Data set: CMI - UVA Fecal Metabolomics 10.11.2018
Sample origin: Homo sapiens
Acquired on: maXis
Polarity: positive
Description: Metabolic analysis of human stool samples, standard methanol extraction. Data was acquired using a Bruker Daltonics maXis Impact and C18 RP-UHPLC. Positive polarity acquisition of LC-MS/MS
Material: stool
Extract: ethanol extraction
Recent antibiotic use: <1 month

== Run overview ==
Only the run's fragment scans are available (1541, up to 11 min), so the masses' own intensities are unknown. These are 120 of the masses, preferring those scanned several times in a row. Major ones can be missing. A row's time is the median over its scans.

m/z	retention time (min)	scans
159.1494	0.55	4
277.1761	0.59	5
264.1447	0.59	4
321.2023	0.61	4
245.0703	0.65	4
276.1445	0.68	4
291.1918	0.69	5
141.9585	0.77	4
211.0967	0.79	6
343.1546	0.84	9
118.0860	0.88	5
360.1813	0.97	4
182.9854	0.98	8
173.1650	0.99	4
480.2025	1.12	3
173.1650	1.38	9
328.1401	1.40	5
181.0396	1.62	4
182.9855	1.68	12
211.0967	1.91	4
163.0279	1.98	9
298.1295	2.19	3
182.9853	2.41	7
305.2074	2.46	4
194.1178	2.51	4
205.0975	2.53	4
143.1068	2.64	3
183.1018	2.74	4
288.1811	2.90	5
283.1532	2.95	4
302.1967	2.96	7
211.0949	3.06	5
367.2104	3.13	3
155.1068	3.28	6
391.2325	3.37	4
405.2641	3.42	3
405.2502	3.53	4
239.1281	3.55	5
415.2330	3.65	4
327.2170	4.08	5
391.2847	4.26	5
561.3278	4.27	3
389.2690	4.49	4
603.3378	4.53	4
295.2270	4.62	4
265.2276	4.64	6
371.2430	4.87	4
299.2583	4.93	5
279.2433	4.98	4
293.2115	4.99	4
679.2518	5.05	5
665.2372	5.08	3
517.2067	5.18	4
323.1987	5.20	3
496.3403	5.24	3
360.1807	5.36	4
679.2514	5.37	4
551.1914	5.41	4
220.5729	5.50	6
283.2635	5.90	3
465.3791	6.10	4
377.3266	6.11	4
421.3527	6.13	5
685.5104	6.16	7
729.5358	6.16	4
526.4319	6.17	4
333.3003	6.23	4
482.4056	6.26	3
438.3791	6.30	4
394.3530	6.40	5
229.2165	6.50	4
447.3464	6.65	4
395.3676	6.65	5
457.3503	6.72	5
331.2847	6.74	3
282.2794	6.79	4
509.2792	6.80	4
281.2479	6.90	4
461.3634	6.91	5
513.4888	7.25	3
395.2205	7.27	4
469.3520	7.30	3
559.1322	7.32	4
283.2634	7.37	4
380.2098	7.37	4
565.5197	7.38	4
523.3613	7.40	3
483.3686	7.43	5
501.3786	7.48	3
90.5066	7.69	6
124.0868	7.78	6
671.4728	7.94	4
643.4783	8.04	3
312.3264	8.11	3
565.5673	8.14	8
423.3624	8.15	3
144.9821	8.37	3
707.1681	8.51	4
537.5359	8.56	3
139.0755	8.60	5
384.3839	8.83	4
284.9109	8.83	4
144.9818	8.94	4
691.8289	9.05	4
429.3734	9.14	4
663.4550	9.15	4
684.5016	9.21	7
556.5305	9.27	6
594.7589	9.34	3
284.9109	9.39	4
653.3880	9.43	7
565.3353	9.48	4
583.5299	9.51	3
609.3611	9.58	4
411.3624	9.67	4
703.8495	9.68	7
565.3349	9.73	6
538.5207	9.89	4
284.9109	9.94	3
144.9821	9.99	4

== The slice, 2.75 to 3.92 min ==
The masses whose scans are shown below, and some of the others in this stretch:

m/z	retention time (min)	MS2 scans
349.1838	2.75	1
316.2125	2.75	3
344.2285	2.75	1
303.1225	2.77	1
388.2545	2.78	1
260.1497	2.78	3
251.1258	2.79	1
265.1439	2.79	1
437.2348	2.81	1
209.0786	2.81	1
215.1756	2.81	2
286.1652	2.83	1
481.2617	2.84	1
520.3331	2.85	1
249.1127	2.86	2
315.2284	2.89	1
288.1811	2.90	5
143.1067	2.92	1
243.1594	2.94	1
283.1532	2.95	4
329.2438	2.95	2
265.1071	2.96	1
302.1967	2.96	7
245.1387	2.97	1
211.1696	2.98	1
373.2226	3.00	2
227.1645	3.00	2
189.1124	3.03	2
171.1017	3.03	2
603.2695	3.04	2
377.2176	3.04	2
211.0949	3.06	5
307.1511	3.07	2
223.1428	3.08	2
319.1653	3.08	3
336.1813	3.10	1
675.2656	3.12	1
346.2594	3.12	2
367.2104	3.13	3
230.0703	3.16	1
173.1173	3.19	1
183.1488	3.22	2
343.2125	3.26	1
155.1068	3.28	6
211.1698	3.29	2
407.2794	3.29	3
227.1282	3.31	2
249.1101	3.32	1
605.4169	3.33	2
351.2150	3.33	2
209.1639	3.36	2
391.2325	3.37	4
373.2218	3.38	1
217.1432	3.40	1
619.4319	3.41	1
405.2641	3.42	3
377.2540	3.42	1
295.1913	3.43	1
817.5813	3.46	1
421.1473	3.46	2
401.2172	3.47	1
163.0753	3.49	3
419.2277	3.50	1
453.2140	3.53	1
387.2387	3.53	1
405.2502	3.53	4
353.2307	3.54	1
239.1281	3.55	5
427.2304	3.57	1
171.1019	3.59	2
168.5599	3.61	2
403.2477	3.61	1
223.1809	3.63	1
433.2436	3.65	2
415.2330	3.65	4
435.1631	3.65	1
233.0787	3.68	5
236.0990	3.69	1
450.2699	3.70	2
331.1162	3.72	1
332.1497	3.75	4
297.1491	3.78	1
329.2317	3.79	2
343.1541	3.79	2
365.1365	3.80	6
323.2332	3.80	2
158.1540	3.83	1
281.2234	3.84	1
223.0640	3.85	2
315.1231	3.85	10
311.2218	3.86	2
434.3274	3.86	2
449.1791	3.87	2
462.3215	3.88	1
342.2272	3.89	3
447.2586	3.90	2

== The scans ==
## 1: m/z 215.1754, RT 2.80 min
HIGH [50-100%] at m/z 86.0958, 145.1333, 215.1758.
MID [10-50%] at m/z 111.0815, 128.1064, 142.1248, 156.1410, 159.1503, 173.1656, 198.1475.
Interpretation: Likely formula C11H22N2O2 ([M+H]+, ion C11H23N2O2+).
Ranked candidates for C11H22N2O2 [M+H]+:
- CCCC(=O)NCCCCCNC(C)=O (in silico) (0.10)
- CC(=O)NCCCCCNC(=O)C(C)C (in silico) (0.05)
- not listed (0.85)
Fragment ions:
- m/z 86.0958 C5H12N+
- m/z 128.1064 C7H14NO+
- m/z 145.1333 C7H17N2O+
- m/z 215.1758 C11H23N2O2+ precursor

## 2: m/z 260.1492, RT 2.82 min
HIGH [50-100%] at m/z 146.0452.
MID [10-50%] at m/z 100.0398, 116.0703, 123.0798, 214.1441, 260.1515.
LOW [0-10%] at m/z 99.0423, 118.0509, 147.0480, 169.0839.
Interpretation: Likely formula C12H21NO5 ([M+H]+, ion C12H22NO5+). Likely class: Carboxylic acids and derivatives.
Fragment ions:
- m/z 100.0398 C4H6NO2+
- m/z 116.0703 C5H10NO2+
- m/z 123.0798 C8H11O+
- m/z 146.0452 C5H8NO4+
- m/z 214.1441 C11H20NO3+
- m/z 260.1515 C12H22NO5+ precursor

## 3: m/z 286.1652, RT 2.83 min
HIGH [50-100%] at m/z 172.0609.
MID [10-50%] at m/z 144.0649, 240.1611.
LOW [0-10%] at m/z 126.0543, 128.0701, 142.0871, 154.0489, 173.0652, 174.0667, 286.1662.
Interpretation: Likely formula C14H23NO5 ([M+H]+, ion C14H24NO5+). Likely class: Carboxylic acids and derivatives.
Fragment ions:
- m/z 126.0543 C6H8NO2+
- m/z 128.0701 C6H10NO2+
- m/z 144.0649 C6H10NO3+
- m/z 172.0609 C7H10NO4+
- m/z 286.1662 C14H24NO5+ precursor

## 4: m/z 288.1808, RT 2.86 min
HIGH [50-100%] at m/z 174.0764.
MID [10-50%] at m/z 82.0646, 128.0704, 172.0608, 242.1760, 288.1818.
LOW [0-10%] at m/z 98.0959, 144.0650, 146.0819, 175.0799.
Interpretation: Likely formula C14H25NO5 ([M+H]+, ion C14H26NO5+). Likely class: Carboxylic acids and derivatives.
Fragment ions:
- m/z 82.0646 C5H8N+
- m/z 98.0959 C6H12N+
- m/z 128.0704 C6H10NO2+
- m/z 144.0650 C6H10NO3+
- m/z 146.0819 C6H12NO3+
- m/z 172.0608 C7H10NO4+
- m/z 174.0764 C7H12NO4+
- m/z 288.1818 C14H26NO5+ precursor

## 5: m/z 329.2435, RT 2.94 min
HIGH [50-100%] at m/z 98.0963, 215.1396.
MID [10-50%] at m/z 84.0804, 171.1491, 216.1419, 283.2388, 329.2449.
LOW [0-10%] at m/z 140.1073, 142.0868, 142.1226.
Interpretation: Tentative composition C17H33N2O4+.
Fragment ions:
- m/z 84.0804 C5H10N+
- m/z 98.0963 C6H12N+
- m/z 140.1073 C8H14NO+
- m/z 142.0868 C7H12NO2+
- m/z 142.1226 C8H16NO+
- m/z 171.1491 C9H19N2O+
- m/z 215.1396 C10H19N2O3+
- m/z 329.2449 C17H33N2O4+ precursor

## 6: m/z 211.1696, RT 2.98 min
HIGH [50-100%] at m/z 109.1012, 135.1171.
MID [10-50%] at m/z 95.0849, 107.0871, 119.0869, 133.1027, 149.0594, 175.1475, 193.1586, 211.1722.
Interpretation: Ion formula C13H23O2+; adduct and structure open. May be an in-source fragment.
Fragment ions:
- m/z 95.0849 C7H11+
- m/z 109.1012 C8H13+
- m/z 135.1171 C10H15+
- m/z 175.1475 C13H19+
- m/z 193.1586 C13H21O+

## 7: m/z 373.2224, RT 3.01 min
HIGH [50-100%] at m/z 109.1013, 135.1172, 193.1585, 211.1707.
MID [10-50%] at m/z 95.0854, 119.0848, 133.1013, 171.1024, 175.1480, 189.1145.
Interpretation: Ion formula C19H33O7+; adduct and structure open. Likely class: Fatty Acyls.
Fragment ions:
- m/z 95.0854 C7H11+
- m/z 109.1013 C8H13+
- m/z 119.0848 C9H11+
- m/z 133.1013 C10H13+
- m/z 135.1172 C10H15+
- m/z 175.1480 C13H19+
- m/z 193.1585 C13H21O+

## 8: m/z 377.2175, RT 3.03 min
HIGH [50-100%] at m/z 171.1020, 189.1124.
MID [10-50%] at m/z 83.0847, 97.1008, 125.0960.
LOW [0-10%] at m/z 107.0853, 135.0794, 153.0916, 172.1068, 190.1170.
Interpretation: Ion formula C18H33O8+; adduct and structure open. Likely class: Fatty Acyls.
Fragment ions:
- m/z 83.0847 C6H11+
- m/z 97.1008 C7H13+
- m/z 107.0853 C8H11+
- m/z 125.0960 C8H13O+
- m/z 153.0916 C9H13O2+
- m/z 171.1020 C9H15O3+
- m/z 189.1124 C9H17O4+

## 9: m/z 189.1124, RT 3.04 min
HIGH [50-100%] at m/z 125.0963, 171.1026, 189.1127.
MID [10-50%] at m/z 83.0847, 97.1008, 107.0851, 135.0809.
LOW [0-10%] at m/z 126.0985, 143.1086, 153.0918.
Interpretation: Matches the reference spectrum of Azelaic acid. Formula C9H16O4, ion [M+H]+, structure O=C(O)CCCCCCCC(=O)O. In shorthand, FA 9:1;O2. Belongs to Fatty Acyls.
Fragment ions:
- m/z 83.0847 C6H11+
- m/z 97.1008 C7H13+
- m/z 107.0851 C8H11+
- m/z 125.0963 C8H13O+
- m/z 135.0809 C9H11O+
- m/z 189.1127 C9H17O4+ precursor

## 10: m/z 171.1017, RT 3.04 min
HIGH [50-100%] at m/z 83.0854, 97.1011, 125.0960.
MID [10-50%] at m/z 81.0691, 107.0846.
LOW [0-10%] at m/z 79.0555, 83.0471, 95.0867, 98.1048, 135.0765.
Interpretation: Comes out with scan 9, and together they fit one molecule, C9H16O4, as [M+H]+ there and [M+H-H2O]+ here. That would make the ion C9H15O3+.
Ranked candidates for C9H14O3 [M+H]+:
- 3-butyl-3-methyloxolane-2,5-dione, CCCCC1(C)CC(=O)OC1=O (0.06)
- 4-butyloxane-2,6-dione, CCCCC1CC(=O)OC(=O)C1 (0.04)
- not listed (0.90)
Fragment ions:
- m/z 81.0691 C6H9+
- m/z 83.0854 C6H11+
- m/z 97.1011 C7H13+
- m/z 107.0846 C8H11+
- m/z 125.0960 C8H13O+

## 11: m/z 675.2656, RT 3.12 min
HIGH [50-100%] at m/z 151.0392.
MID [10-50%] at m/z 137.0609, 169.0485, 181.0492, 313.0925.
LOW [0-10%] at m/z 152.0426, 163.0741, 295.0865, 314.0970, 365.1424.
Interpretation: [M+H]+ of C34H42O14; a weak lead is COc1cc(CC(CO)C(CO)Cc2ccc(OC3OC(COC(=O)c4ccc(O)c(OC)c4)C(O)C(O)C3O)c(OC)c2)ccc1O or something close to it.
Ranked candidates for C34H42O14 [M+H]+:
- COc1cc(CC(CO)C(CO)Cc2ccc(OC3OC(COC(=O)c4ccc(O)c(OC)c4)C(O)C(O)C3O)c(OC)c2)ccc1O (0.41)
- not listed (0.59)
Fragment ions:
- m/z 151.0392 C8H7O3+
- m/z 169.0485 C8H9O4+
- m/z 181.0492 C9H9O4+

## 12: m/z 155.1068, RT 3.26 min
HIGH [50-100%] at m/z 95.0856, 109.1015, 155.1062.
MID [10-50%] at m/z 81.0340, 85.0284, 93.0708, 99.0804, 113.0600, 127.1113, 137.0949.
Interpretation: Likely formula C9H14O2 ([M+H]+, ion C9H15O2+).
Ranked candidates for C9H14O2 [M+H]+:
- 5-pent-1-enyloxolan-2-one, CCCC=CC1CCC(=O)O1 (0.14)
- 5-(3-methylbut-1-enyl)oxolan-2-one, CC(C)C=CC1CCC(=O)O1 (0.04)
- not listed (0.82)
Fragment ions:
- m/z 81.0340 C5H5O+
- m/z 85.0284 C4H5O2+
- m/z 95.0856 C7H11+
- m/z 99.0804 C6H11O+
- m/z 109.1015 C8H13+
- m/z 113.0600 C6H9O2+
- m/z 127.1113 C8H15O+
- m/z 137.0949 C9H13O+
- m/z 155.1062 C9H15O2+ precursor

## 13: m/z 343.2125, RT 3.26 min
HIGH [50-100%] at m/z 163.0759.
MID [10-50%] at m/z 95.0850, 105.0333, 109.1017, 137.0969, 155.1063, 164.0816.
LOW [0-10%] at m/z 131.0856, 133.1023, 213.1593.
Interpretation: Tentative composition C18H31O6+. This scan alone may not settle the call.
Fragment ions:
- m/z 95.0850 C7H11+
- m/z 105.0333 C7H5O+
- m/z 109.1017 C8H13+
- m/z 131.0856 C10H11+
- m/z 155.1063 C9H15O2+
- m/z 163.0759 C10H11O2+

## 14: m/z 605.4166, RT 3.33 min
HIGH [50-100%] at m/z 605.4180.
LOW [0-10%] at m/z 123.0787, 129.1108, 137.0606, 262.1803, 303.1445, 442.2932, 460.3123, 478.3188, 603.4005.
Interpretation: Unknown.

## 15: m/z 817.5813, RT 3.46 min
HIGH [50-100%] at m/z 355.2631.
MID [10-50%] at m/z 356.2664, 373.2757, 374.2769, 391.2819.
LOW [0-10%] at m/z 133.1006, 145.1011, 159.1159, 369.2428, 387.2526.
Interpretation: Ion formula C48H81O10+; adduct and structure open. Likely class: Steroids and steroid derivatives.
Fragment ions:
- m/z 133.1006 C10H13+
- m/z 145.1011 C11H13+
- m/z 159.1159 C12H15+
- m/z 355.2631 C24H35O2+
- m/z 369.2428 C24H33O3+
- m/z 387.2526 C24H35O4+

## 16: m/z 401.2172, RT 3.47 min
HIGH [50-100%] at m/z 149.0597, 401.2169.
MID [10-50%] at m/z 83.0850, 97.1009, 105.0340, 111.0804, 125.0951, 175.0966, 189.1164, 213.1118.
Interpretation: Ion formula C20H33O8+; adduct and structure open.
Fragment ions:
- m/z 83.0850 C6H11+
- m/z 97.1009 C7H13+
- m/z 105.0340 C7H5O+
- m/z 111.0804 C7H11O+
- m/z 125.0951 C8H13O+
- m/z 149.0597 C9H9O2+
- m/z 175.0966 C8H15O4+
- m/z 213.1118 C11H17O4+
- m/z 401.2169 C20H33O8+ precursor

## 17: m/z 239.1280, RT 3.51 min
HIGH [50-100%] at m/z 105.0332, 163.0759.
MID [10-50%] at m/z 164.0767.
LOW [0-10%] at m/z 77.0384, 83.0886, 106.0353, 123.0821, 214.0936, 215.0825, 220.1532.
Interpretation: Likely formula C13H18O4 ([M+H]+, ion C13H19O4+). Likely class: Benzene and substituted derivatives. This scan alone may not settle the call.
Fragment ions:
- m/z 77.0384 C6H5+
- m/z 105.0332 C7H5O+
- m/z 163.0759 C10H11O2+

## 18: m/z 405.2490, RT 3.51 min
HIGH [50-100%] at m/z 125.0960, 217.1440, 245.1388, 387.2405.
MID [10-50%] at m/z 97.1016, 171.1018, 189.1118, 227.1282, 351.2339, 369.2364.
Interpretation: Tentative composition C20H37O8+.
Fragment ions:
- m/z 97.1016 C7H13+
- m/z 125.0960 C8H13O+
- m/z 171.1018 C9H15O3+
- m/z 189.1118 C9H17O4+
- m/z 217.1440 C11H21O4+
- m/z 227.1282 C12H19O4+
- m/z 245.1388 C12H21O5+

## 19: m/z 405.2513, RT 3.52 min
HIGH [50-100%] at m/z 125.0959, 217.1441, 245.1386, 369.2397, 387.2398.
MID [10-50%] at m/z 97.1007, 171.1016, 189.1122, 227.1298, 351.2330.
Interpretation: Neutral losses: H2O to 387.2398. Fragments with one fitting formula: 171.1016 C9H15O3+, 125.0959 C8H13O+, 97.1007 C7H13+. Ranked ion formulas (unconfirmed): C24H34N2NaO2+, score 0.09.

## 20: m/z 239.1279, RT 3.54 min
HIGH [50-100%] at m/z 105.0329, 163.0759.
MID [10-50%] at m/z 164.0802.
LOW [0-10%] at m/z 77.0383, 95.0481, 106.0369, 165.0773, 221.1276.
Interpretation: Likely formula C13H18O4 ([M+H]+, ion C13H19O4+). Likely class: Benzene and substituted derivatives.
Fragment ions:
- m/z 77.0383 C6H5+
- m/z 105.0329 C7H5O+
- m/z 163.0759 C10H11O2+

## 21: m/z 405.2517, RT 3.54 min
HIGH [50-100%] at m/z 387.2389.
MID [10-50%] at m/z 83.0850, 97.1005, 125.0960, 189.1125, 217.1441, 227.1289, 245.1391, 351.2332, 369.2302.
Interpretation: Neutral losses: 2 H2O to 369.2302. Fragments with one fitting formula: 125.0960 C8H13O+, 97.1005 C7H13+, 83.0850 C6H11+.

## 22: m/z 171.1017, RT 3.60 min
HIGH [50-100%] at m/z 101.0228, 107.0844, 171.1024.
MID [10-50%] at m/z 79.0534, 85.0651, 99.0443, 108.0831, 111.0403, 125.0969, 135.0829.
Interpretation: Ion formula C9H15O3+; adduct and structure open. This scan alone may not settle the call.

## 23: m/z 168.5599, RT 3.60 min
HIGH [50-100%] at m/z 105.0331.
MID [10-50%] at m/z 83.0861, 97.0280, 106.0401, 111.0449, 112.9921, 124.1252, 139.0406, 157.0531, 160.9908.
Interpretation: Unassigned.

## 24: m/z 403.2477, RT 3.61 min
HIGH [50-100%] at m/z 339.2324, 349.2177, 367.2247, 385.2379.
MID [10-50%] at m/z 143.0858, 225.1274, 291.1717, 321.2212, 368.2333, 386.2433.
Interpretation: Likely formula C24H34O5 ([M+H]+, ion C24H35O5+).

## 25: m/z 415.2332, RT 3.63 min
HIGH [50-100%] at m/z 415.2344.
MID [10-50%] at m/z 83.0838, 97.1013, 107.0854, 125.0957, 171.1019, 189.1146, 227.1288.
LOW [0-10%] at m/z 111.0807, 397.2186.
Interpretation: Ion formula C21H35O8+; adduct and structure open. This scan alone may not settle the call.

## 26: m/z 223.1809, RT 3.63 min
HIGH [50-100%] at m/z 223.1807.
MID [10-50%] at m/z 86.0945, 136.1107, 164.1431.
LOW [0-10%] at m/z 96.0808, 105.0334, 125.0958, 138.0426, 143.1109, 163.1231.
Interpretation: Fragments with one fitting formula: 164.1431 C11H18N+, 163.1231 C10H15N2+, 125.0958 C8H13O+, 96.0808 C6H10N+.

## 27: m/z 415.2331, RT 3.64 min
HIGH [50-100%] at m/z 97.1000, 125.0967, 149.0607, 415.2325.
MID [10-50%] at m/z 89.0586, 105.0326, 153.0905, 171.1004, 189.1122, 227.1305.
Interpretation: Ion formula C21H35O8+; adduct and structure open. This scan alone may not settle the call.
Fragment ions:
- m/z 89.0586 C4H9O2+
- m/z 97.1000 C7H13+
- m/z 105.0326 C7H5O+
- m/z 125.0967 C8H13O+
- m/z 153.0905 C9H13O2+
- m/z 171.1004 C9H15O3+
- m/z 189.1122 C9H17O4+
- m/z 415.2325 C21H35O8+ precursor

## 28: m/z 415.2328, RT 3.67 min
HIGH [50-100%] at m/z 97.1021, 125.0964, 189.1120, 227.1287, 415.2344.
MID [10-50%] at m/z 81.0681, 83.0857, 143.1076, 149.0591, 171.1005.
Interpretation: Fragments with one fitting formula: 125.0964 C8H13O+, 83.0857 C6H11+.

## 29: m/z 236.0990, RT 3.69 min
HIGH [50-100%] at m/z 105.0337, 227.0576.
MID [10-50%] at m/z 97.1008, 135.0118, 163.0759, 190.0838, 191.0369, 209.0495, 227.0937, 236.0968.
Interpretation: Not annotated.

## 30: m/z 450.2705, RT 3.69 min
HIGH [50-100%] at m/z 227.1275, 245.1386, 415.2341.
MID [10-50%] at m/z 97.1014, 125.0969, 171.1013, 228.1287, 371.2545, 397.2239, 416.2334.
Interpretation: Ion formula C21H40NO9+; adduct and structure open. Likely class: Glycerolipids.
Fragment ions:
- m/z 97.1014 C7H13+
- m/z 171.1013 C9H15O3+
- m/z 227.1275 C12H19O4+
- m/z 245.1386 C12H21O5+

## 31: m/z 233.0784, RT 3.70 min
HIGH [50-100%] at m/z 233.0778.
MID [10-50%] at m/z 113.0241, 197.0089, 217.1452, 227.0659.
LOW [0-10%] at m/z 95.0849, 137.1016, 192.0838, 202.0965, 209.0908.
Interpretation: Tentative composition C11H14NaO4+. This scan alone may not settle the call.

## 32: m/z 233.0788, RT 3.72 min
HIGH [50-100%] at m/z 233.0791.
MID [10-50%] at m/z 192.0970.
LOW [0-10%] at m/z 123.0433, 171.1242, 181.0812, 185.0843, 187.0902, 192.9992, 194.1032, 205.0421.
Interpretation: Tentative composition C11H14NaO4+. This scan alone may not settle the call.

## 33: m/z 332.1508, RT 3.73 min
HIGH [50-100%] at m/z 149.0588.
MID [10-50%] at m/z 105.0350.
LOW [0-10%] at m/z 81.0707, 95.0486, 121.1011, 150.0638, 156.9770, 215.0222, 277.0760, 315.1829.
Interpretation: Ion formula C18H22NO5+; adduct and structure open. This scan alone may not settle the call.
Fragment ions:
- m/z 95.0486 C6H7O+
- m/z 121.1011 C9H13+
- m/z 149.0588 C9H9O2+

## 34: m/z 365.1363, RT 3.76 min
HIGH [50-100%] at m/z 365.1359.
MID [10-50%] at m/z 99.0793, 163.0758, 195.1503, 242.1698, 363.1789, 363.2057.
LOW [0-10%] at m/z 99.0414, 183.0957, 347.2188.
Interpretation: Tentative composition C20H22NaO5+. This scan alone may not settle the call.

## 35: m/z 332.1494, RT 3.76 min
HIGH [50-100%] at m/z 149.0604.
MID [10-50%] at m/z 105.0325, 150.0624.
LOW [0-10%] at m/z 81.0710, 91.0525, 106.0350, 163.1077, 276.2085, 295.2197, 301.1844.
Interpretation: Tentative composition C18H22NO5+.
Fragment ions:
- m/z 105.0325 C7H5O+
- m/z 149.0604 C9H9O2+

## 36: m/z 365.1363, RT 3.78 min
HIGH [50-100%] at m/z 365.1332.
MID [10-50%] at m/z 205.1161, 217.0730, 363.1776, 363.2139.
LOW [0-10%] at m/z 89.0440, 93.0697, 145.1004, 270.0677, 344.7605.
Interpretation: Tentative composition C20H22NaO5+. This scan alone may not settle the call.

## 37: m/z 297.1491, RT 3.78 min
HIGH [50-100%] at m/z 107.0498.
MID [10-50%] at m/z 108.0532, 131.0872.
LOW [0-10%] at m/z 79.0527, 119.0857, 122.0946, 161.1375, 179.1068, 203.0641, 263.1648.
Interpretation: Ion formula C19H21O3+; adduct and structure open.
Ranked candidates for C19H20O3 [M+H]+:
- Platyphyllenone, O=C(C=CCCc1ccc(O)cc1)CCc1ccc(O)cc1 (0.19)
- not listed (0.81)
Fragment ions:
- m/z 107.0498 C7H7O+
- m/z 119.0857 C9H11+
- m/z 179.1068 C11H15O2+

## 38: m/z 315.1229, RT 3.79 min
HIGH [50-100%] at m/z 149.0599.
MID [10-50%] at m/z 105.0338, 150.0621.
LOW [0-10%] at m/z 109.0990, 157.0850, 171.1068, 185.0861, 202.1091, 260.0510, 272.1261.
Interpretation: [M+H]+ of C18H18O5; a weak lead is Diethylene glycol dibenzoate, O=C(OCCOCCOC(=O)c1ccccc1)c1ccccc1 or something close to it. This scan alone may not settle the call.
Ranked candidates for C18H18O5 [M+H]+:
- Diethylene glycol dibenzoate, O=C(OCCOCCOC(=O)c1ccccc1)c1ccccc1 (0.46)
- not listed (0.54)
Fragment ions:
- m/z 105.0338 C7H5O+
- m/z 149.0599 C9H9O2+
- m/z 157.0850 C8H13O3+

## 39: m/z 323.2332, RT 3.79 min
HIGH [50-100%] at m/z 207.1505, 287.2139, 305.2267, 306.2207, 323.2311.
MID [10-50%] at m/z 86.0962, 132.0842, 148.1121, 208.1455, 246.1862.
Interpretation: Tentative composition C18H31N2O3+. This scan alone may not settle the call.

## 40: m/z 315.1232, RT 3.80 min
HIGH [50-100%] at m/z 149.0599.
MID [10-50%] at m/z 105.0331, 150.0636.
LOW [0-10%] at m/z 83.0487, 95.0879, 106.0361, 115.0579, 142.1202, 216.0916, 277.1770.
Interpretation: Likely formula C18H18O5 ([M+H]+, ion C18H19O5+). This scan alone may not settle the call.
Ranked candidates for C18H18O5 [M+H]+:
- Diethylene glycol dibenzoate, O=C(OCCOCCOC(=O)c1ccccc1)c1ccccc1 (0.39)
- not listed (0.61)
Fragment ions:
- m/z 105.0331 C7H5O+
- m/z 149.0599 C9H9O2+

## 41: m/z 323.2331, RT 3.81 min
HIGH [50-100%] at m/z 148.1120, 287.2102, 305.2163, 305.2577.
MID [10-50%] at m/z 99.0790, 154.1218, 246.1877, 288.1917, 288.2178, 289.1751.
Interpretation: Neutral losses: 2 H2O to 287.2102. Fragments with one fitting formula: 148.1120 C10H14N+.

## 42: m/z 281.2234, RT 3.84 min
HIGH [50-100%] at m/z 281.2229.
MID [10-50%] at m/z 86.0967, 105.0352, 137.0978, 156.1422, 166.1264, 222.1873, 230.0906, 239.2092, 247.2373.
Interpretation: Fragments with one fitting formula: 86.0967 C5H12N+. Possible markers: 86.0967 (leucine or isoleucine immonium).

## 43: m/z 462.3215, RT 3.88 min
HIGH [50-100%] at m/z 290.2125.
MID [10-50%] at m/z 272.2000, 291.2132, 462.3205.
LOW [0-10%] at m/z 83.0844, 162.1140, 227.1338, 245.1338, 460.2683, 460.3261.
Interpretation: Tentative composition C27H44NO5+.

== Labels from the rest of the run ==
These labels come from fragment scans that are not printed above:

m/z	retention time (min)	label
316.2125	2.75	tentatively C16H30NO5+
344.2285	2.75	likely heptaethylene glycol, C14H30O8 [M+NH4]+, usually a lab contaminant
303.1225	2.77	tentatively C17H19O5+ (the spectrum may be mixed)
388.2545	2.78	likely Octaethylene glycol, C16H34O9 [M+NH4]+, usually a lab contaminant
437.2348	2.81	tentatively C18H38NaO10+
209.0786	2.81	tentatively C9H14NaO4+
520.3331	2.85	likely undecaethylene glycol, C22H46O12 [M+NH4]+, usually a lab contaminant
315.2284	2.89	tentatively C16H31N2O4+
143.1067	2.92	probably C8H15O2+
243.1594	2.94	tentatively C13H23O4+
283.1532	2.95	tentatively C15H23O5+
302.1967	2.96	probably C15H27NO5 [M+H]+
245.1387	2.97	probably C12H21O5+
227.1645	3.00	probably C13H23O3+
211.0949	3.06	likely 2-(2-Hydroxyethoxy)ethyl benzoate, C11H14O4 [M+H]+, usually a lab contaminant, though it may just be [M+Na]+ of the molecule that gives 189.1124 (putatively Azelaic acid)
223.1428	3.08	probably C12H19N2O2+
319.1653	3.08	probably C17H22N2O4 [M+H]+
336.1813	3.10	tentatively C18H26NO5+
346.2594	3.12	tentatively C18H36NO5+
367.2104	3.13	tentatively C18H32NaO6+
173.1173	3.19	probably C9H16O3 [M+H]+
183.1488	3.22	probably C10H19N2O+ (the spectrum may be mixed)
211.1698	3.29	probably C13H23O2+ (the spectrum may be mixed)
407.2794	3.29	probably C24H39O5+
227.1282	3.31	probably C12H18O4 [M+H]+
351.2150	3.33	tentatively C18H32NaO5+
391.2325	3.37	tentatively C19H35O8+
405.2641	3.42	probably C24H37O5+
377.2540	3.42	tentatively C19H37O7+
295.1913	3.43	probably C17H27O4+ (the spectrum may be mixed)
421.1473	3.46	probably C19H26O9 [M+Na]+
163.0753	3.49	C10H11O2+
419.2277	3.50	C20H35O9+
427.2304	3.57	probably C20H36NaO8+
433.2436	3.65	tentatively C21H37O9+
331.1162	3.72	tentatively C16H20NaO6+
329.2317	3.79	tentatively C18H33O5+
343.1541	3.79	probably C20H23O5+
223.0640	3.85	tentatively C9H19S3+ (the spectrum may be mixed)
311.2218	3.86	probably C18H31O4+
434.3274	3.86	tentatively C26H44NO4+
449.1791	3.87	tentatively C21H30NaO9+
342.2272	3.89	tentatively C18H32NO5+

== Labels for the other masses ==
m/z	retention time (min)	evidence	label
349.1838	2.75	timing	probably [M+Na]+ of the molecule that gives 344.2285 (likely heptaethylene glycol), usually a lab contaminant
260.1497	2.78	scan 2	probably C12H21NO5 [M+H]+
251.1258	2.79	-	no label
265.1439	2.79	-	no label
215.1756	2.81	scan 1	probably C11H22N2O2 [M+H]+
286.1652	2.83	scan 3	probably C14H23NO5 [M+H]+
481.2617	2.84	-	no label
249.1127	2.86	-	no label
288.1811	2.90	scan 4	probably C14H25NO5 [M+H]+
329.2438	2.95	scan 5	tentatively C17H33N2O4+
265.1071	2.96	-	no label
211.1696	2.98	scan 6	C13H23O2+
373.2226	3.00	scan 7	C19H33O7+
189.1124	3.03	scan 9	putatively Azelaic acid, C9H16O4 [M+H]+
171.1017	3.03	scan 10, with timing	probably [M+H-H2O]+ of the molecule that gives 189.1124 (putatively Azelaic acid)
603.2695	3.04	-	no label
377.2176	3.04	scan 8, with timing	probably [2M+H]+ of the molecule that gives 189.1124 (putatively Azelaic acid)
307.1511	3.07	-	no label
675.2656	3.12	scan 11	tentatively COc1cc(CC(CO)C(CO)Cc2ccc(OC3OC(COC(=O)c4ccc(O)c(OC)c4)C(O)C(O)C3O)c(OC)c2)ccc1O or an isomer, C34H42O14 [M+H]+
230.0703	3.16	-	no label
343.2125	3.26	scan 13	tentatively C18H31O6+
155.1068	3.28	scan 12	probably C9H14O2 [M+H]+
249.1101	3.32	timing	probably [M+Na]+ of the molecule that gives 227.1282 (C12H18O4)
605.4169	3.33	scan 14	no label
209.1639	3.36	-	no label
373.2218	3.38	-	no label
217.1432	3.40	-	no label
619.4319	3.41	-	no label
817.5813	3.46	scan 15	C48H81O10+
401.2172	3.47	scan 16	C20H33O8+
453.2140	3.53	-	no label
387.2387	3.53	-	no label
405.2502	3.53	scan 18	tentatively C20H37O8+
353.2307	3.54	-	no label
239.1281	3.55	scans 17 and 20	probably C13H18O4 [M+H]+
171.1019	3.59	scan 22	probably C9H15O3+
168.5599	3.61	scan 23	no label
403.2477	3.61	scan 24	probably C24H34O5 [M+H]+
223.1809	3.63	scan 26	no label
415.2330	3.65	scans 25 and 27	probably C21H35O8+
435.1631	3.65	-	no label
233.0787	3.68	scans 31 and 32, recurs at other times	tentatively C11H14NaO4+ (perhaps background, or a peak's tail)
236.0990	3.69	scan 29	no label
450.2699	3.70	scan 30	C21H40NO9+
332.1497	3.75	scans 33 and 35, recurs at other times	probably C18H22NO5+ (perhaps background, or a peak's tail)
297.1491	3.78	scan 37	C19H21O3+
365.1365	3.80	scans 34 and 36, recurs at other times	tentatively C20H22NaO5+ (perhaps background, or a peak's tail)
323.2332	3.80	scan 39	tentatively C18H31N2O3+
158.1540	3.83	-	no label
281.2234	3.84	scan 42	no label
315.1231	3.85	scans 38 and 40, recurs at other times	tentatively Diethylene glycol dibenzoate or an isomer, C18H18O5 [M+H]+, usually a lab contaminant (perhaps background, or a peak's tail)
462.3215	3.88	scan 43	tentatively C27H44NO5+
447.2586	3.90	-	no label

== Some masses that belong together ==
- At 2.75 min, 2 masses probably come from one molecule, likely heptaethylene glycol (C14H30O8), usually a lab contaminant: 344.2285 [M+NH4]+ and 349.1838 [M+Na]+.
- At 3.03 min, 3 masses probably come from one molecule, putatively Azelaic acid (C9H16O4): 189.1124 [M+H]+, 171.1017 [M+H-H2O]+ and 377.2176 [2M+H]+.
- At 3.31 min, 2 masses probably come from one molecule, C12H18O4: 227.1282 [M+H]+ and 249.1101 [M+Na]+.